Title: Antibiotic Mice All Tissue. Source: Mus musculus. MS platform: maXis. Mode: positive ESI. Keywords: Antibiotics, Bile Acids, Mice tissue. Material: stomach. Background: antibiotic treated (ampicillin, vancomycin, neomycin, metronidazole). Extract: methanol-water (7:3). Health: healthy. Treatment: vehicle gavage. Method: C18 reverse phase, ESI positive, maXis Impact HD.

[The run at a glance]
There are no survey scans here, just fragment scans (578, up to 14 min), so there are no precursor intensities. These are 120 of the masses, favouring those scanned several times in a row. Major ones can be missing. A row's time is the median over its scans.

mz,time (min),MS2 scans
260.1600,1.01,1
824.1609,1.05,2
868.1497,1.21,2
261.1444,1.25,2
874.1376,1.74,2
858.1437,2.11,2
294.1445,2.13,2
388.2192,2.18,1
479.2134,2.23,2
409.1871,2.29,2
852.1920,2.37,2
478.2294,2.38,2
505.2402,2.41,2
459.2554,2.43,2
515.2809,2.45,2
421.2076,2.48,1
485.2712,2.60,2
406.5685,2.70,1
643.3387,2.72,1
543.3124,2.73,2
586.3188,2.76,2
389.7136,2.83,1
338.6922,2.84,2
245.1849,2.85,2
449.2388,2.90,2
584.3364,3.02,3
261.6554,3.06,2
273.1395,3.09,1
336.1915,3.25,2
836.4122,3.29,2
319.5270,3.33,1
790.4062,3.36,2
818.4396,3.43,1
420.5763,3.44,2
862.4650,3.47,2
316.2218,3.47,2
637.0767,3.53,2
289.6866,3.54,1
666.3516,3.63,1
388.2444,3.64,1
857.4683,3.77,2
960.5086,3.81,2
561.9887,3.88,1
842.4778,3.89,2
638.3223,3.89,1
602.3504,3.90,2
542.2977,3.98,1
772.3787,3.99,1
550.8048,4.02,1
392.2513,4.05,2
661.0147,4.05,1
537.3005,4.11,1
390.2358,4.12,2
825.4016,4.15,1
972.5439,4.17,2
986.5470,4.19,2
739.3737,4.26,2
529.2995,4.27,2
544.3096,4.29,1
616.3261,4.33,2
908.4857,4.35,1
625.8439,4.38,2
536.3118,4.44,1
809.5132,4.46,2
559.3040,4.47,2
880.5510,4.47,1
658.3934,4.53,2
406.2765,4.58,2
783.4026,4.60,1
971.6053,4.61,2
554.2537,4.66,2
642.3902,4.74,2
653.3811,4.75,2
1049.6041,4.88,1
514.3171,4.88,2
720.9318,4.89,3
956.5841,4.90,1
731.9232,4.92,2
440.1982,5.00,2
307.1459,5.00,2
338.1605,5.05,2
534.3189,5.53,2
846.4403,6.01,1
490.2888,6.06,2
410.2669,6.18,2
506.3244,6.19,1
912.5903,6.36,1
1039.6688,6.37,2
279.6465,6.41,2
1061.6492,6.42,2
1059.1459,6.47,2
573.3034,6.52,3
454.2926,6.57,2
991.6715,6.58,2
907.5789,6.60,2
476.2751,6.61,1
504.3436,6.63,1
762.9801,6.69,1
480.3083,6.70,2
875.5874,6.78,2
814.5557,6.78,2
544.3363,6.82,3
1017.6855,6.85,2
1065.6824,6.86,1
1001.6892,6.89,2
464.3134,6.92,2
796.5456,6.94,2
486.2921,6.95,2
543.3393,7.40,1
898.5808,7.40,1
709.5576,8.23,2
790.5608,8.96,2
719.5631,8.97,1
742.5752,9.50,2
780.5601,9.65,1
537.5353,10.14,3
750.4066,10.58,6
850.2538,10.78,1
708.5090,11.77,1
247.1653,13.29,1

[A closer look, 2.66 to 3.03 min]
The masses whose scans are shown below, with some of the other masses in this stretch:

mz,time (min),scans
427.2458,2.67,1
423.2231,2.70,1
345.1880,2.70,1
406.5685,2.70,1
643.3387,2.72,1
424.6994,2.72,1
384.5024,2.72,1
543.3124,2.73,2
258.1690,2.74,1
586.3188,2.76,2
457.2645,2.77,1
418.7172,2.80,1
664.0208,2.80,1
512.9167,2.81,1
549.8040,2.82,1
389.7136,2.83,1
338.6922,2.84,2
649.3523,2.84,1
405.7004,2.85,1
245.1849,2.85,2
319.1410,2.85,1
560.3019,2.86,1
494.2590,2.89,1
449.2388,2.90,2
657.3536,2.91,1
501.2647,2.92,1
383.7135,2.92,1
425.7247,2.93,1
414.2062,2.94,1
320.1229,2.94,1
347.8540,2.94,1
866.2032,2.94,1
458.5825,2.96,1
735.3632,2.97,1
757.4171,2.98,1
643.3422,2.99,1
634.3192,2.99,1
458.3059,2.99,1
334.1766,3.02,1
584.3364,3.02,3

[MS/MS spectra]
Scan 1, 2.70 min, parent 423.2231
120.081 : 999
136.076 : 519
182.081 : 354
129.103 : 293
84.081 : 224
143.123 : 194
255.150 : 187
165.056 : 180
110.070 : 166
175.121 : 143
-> Tentative composition C20H31N4O6+.
Ranked candidates for C20H30N4O6 [M+H]+:
  Phe-Lys-Glu, NCCCCC(NC(=O)C(N)Cc1ccccc1)C(=O)NC(CCC(=O)O)C(=O)O, p=0.08
  phenylalanylglutamyllysine, NCCCCC(NC(=O)C(CCC(=O)O)NC(=O)C(N)Cc1ccccc1)C(=O)O, p=0.06
  none of these, p=0.86
Assigned peaks:
  84.081 = C5H10N+
  120.081 = C8H10N+
  129.103 = C6H13N2O+
  136.076 = C8H10NO+
  165.056 = C12H7N+•
  182.081 = C9H12NO3+
  255.150 = C16H19N2O+

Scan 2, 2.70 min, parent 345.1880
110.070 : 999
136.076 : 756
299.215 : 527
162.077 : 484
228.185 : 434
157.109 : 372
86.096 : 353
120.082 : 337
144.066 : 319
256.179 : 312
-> Fragments with one fitting formula: 144.066 C6H10NO3+, 120.082 C8H10N+, 86.096 C5H12N+. Often a marker: 120.082 (phenylalanine immonium), 86.096 (leucine or isoleucine immonium); isomers are possible. No confident formula. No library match.

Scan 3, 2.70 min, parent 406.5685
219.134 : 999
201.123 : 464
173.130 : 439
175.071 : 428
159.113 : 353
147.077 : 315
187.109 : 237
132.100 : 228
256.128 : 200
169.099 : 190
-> No confident formula. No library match.

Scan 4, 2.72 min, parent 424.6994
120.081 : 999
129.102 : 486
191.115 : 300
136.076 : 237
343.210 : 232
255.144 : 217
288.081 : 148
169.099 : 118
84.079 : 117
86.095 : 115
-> Fragments with one fitting formula: 136.076 C8H10NO+, 120.081 C8H10N+, 86.095 C5H12N+. Often a marker: 136.076 (tyrosine immonium), 120.081 (phenylalanine immonium); isomers are possible. No confident formula. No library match.

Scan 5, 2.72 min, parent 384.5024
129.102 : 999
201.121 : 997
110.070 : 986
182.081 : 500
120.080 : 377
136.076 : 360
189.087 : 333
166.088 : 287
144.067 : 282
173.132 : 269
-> Fragments with one fitting formula: 173.132 C13H17+, 136.076 C8H10NO+, 120.080 C8H10N+. Often a marker: 136.076 (tyrosine immonium), 120.080 (phenylalanine immonium); isomers are possible. No confident formula. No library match.

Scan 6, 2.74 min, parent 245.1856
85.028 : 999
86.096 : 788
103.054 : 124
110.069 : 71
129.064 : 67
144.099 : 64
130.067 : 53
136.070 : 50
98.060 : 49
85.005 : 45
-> Fragments with one fitting formula: 86.096 C5H12N+, 85.028 C4H5O2+. Often a marker: 86.096 (leucine or isoleucine immonium); isomers are possible. Formula candidates: C12H25N2O3+, score 0.38. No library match.

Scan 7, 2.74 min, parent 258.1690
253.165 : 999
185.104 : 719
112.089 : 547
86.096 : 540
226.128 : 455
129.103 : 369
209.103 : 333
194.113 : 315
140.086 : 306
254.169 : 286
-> Fragments with one fitting formula: 86.096 C5H12N+. Often a marker: 86.096 (leucine or isoleucine immonium); isomers are possible. No confident formula. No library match.

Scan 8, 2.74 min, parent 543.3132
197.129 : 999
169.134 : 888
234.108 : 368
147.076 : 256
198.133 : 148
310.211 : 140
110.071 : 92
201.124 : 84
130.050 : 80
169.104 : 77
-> Tentative composition C24H43N6O8+. This spectrum alone may not be enough to confirm it.
Assigned peaks:
  110.071 = C5H8N3+
  130.050 = C5H8NO3+
  147.076 = C5H11N2O3+
  169.134 = C9H17N2O+
  197.129 = C10H17N2O2+
  201.124 = C9H17N2O3+
  234.108 = C8H16N3O5+
  310.211 = C16H28N3O3+

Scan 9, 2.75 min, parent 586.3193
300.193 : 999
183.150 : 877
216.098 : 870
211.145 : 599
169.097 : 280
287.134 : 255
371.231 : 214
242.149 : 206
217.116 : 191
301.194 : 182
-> Likely formula C25H43N7O9 ([M+H]+, ion C25H44N7O9+).
Assigned peaks:
  169.097 = C8H13N2O2+
  183.150 = C10H19N2O+
  211.145 = C11H19N2O2+
  242.149 = C11H20N3O3+
  371.231 = C22H31N2O3+

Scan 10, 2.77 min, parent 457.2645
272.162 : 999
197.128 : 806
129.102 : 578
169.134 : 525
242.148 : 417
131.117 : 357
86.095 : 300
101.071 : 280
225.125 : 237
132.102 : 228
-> Fragments with one fitting formula: 169.134 C9H17N2O+, 101.071 C4H9N2O+. No confident formula. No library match.

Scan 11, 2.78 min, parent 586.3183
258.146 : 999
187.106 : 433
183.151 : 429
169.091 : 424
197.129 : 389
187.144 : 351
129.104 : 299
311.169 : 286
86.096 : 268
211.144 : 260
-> Likely formula C25H43N7O9 ([M+H]+, ion C25H44N7O9+). This scan alone may not settle the call.
Assigned peaks:
  86.096 = C5H12N+
  187.106 = C8H15N2O3+
  187.144 = C9H19N2O2+
  197.129 = C10H17N2O2+
  211.144 = C11H19N2O2+

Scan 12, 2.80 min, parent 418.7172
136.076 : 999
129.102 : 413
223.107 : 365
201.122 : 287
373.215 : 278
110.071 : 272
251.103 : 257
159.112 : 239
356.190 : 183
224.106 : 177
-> No confident formula. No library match.

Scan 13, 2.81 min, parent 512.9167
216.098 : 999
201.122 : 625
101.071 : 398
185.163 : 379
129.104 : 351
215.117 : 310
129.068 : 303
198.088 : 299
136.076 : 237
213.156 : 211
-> Fragments with one fitting formula: 136.076 C8H10NO+, 101.071 C4H9N2O+. Often a marker: 136.076 (tyrosine immonium); isomers are possible. No confident formula. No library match.

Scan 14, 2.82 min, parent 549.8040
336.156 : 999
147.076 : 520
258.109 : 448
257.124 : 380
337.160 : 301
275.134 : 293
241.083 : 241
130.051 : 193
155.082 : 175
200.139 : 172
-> Fragments with one fitting formula: 147.076 C5H11N2O3+. No confident formula. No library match.

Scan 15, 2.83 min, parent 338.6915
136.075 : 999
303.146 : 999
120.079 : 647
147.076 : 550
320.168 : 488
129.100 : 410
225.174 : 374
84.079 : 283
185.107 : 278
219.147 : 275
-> No confident formula. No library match.

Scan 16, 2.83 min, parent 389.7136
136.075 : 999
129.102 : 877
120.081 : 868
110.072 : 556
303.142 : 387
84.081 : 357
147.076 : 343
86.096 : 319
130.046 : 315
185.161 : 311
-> Fragments with one fitting formula: 120.081 C8H10N+, 86.096 C5H12N+, 84.081 C5H10N+. Often a marker: 120.081 (phenylalanine immonium), 86.096 (leucine or isoleucine immonium), 84.081 (lysine or pipecolate immonium); isomers are possible. No confident formula. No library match.

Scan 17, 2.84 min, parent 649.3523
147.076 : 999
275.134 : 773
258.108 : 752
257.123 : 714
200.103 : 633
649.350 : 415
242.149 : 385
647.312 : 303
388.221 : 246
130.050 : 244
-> Fragments with one fitting formula: 130.050 C5H8NO3+. No confident formula. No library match.

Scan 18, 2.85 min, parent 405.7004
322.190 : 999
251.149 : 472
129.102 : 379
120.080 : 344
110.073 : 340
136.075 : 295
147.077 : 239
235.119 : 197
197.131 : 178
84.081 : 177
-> Fragments with one fitting formula: 120.080 C8H10N+, 84.081 C5H10N+. Often a marker: 120.080 (phenylalanine immonium), 84.081 (lysine or pipecolate immonium); isomers are possible. No confident formula. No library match.

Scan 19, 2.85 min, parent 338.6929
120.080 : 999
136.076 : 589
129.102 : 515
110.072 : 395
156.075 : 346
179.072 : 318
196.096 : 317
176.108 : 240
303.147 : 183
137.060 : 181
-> No confident formula. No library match.

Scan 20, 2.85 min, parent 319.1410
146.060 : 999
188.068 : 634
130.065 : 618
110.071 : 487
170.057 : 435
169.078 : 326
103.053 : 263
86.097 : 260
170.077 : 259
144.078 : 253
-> Tentative composition C15H19N4O4+.
Ranked candidates for C15H18N4O4 [M+H]+:
  NCC(=O)NC(Cc1c[nH]c2ccccc12)C(=O)NCC(=O)O, p=0.08
  NCC(=O)NCC(=O)NC(Cc1c[nH]c2ccccc12)C(=O)O, p=0.05
  Asn-Trp, NC(=O)CC(N)C(=O)NC(Cc1c[nH]c2ccccc12)C(=O)O, p=0.05
  none of these, p=0.82
Assigned peaks:
  86.097 = C5H12N+
  103.053 = C8H7+
  110.071 = C5H8N3+
  130.065 = C9H8N+
  146.060 = C9H8NO+
  188.068 = C9H8N4O+•

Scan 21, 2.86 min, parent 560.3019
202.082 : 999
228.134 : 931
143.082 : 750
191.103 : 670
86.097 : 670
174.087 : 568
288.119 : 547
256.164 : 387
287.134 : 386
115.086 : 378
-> Fragments with one fitting formula: 115.086 C5H11N2O+, 86.097 C5H12N+. No confident formula. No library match.

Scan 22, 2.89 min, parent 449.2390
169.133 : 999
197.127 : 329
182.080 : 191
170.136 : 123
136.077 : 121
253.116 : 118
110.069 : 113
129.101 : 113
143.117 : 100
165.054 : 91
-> Likely formula C22H32N4O6 ([M+H]+, ion C22H33N4O6+).
Assigned peaks:
  129.101 = C6H13N2O+
  143.117 = C7H15N2O+
  165.054 = C9H9O3+
  169.133 = C9H17N2O+
  182.080 = C9H12NO3+
  197.127 = C10H17N2O2+
  253.116 = C12H17N2O4+

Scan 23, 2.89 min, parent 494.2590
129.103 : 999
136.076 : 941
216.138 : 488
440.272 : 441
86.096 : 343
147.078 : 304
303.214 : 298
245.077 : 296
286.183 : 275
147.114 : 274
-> Fragments with one fitting formula: 129.103 C6H13N2O+, 86.096 C5H12N+. Often a marker: 86.096 (leucine or isoleucine immonium); isomers are possible. No confident formula. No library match.

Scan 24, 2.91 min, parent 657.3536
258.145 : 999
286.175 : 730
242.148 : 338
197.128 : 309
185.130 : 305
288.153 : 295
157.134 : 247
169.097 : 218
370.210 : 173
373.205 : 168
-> Tentative composition C28H49N8O10+. This scan alone may not settle the call.
Assigned peaks:
  157.134 = C8H17N2O+
  169.097 = C8H13N2O2+
  197.128 = C10H17N2O2+

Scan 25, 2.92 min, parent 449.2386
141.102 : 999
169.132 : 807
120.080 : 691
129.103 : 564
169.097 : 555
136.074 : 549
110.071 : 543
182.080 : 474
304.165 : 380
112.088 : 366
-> Tentative composition C22H33N4O6+.
Assigned peaks:
  110.071 = C5H8N3+
  112.088 = C5H10N3+
  120.080 = C8H10N+
  129.103 = C6H13N2O+
  141.102 = C7H13N2O+
  169.097 = C8H13N2O2+
  169.132 = C9H17N2O+
  182.080 = C9H12NO3+
  304.165 = C16H22N3O3+

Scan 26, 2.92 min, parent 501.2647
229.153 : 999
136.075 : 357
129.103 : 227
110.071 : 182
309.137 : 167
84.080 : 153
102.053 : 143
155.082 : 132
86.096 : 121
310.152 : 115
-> Tentative composition C21H37N6O8+. This spectrum alone may not be enough to confirm it.
Assigned peaks:
  84.080 = C5H10N+
  86.096 = C5H12N+
  110.071 = C5H8N3+
  129.103 = C6H13N2O+
  136.075 = C8H10NO+
  155.082 = C7H11N2O2+

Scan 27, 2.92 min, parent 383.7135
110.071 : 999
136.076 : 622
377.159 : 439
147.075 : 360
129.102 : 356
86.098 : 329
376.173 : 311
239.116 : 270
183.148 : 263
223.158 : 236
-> Fragments with one fitting formula: 147.075 C5H11N2O3+. No confident formula. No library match.

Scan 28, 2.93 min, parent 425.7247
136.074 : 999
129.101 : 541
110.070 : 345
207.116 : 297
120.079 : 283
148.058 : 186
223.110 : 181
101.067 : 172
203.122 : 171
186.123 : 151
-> No confident formula. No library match.

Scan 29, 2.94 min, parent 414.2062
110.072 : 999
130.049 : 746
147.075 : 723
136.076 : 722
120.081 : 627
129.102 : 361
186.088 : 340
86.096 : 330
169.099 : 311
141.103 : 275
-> Fragments with one fitting formula: 147.075 C5H11N2O3+, 141.103 C7H13N2O+, 136.076 C8H10NO+, 120.081 C8H10N+, 86.096 C5H12N+. Often a marker: 136.076 (tyrosine immonium), 120.081 (phenylalanine immonium), 86.096 (leucine or isoleucine immonium); isomers are possible. No confident formula. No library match.

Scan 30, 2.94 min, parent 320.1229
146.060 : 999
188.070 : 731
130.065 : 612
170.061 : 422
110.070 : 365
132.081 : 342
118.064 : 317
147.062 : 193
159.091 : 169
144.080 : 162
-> [M+H]+ of C15H17N3O5; a weak lead is aspartyltryptophan, NC(CC(=O)O)C(=O)NC(Cc1c[nH]c2ccccc12)C(=O)O or something close to it.
Assigned peaks:
  110.070 = C5H8N3+
  118.064 = C8H8N+
  130.065 = C9H8N+
  132.081 = C9H10N+
  144.080 = C10H10N+
  146.060 = C9H8NO+
  159.091 = C10H11N2+
  188.070 = C11H10NO2+

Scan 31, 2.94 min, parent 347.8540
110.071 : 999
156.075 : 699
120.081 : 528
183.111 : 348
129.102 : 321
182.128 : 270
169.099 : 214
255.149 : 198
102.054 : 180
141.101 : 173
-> Fragments with one fitting formula: 120.081 C8H10N+, 102.054 C4H8NO2+. Often a marker: 120.081 (phenylalanine immonium); isomers are possible. No confident formula. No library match.

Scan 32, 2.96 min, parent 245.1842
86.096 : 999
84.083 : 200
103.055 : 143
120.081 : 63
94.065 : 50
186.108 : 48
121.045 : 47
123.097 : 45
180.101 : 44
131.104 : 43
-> Fragments with one fitting formula: 86.096 C5H12N+. Often a marker: 86.096 (leucine or isoleucine immonium); isomers are possible. Formula candidates: C12H25N2O3+, score 0.18. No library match.

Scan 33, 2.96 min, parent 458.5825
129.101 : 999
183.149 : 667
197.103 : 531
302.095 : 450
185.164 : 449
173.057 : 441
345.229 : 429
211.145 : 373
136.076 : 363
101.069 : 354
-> No confident formula. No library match.

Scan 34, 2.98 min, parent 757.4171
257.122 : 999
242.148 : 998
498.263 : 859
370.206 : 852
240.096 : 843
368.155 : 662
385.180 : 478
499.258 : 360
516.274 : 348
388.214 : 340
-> No confident formula. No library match.

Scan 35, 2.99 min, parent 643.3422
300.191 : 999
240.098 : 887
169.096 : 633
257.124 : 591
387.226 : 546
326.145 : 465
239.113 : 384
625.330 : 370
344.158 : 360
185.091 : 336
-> Losses from the precursor: H2O to 625.330. Formula candidates: C31H51N2O12+, score 0.15. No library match.

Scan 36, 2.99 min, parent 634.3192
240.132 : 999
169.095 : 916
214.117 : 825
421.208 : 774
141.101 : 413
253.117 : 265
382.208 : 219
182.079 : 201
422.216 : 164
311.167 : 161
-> Likely formula C29H43N7O9 ([M+H]+, ion C29H44N7O9+).
Ranked candidates for C29H43N7O9 [M+H]+:
  CC(NC(=O)C(C)NC(=O)C1CCCN1C(=O)C(CC(N)=O)NC(=O)C(N)C(C)C)C(=O)NC(Cc1ccc(O)cc1)C(=O)O (in silico), p=0.17
  none of these, p=0.83
Assigned peaks:
  253.117 = C12H17N2O4+
  311.167 = C9H23N6O6+

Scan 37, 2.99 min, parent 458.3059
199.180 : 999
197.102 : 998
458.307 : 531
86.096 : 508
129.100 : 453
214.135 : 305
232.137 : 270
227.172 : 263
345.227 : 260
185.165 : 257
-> Likely formula C20H39N7O5 ([M+H]+, ion C20H40N7O5+). This scan alone may not settle the call.
Assigned peaks:
  86.096 = C5H12N+
  185.165 = C10H21N2O+
  197.102 = C8H13N4O2+
  199.180 = C11H23N2O+
  345.227 = C19H29N4O2+
  458.307 = precursor

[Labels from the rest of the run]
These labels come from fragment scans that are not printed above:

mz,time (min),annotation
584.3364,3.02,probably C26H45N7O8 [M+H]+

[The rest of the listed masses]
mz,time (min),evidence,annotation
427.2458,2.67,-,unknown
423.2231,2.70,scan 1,tentatively C20H31N4O6+
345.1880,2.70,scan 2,unknown
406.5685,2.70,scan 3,unknown
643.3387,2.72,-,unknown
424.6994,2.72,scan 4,unknown
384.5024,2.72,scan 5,unknown
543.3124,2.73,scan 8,tentatively C24H43N6O8+
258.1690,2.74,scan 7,unknown
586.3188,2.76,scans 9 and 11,probably C25H43N7O9 [M+H]+
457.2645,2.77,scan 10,unknown
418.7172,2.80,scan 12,unknown
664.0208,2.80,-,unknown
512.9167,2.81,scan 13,unknown
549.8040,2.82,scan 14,unknown
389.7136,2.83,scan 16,unknown
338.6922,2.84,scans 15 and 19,unknown
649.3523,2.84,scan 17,unknown
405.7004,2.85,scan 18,unknown
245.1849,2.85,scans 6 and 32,unknown
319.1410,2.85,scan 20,tentatively C15H19N4O4+
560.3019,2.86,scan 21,unknown
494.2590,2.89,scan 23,unknown
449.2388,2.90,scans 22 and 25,probably C22H32N4O6 [M+H]+
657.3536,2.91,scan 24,tentatively C28H49N8O10+
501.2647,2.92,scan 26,tentatively C21H37N6O8+
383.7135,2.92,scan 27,unknown
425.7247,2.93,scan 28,unknown
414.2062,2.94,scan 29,unknown
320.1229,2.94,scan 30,"tentatively aspartyltryptophan or an isomer, C15H17N3O5 [M+H]+"
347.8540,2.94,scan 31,unknown
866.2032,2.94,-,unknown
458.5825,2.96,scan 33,unknown
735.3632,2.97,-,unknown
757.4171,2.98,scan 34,unknown
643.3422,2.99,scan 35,unknown
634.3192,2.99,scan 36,probably C29H43N7O9 [M+H]+
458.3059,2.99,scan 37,probably C20H39N7O5 [M+H]+
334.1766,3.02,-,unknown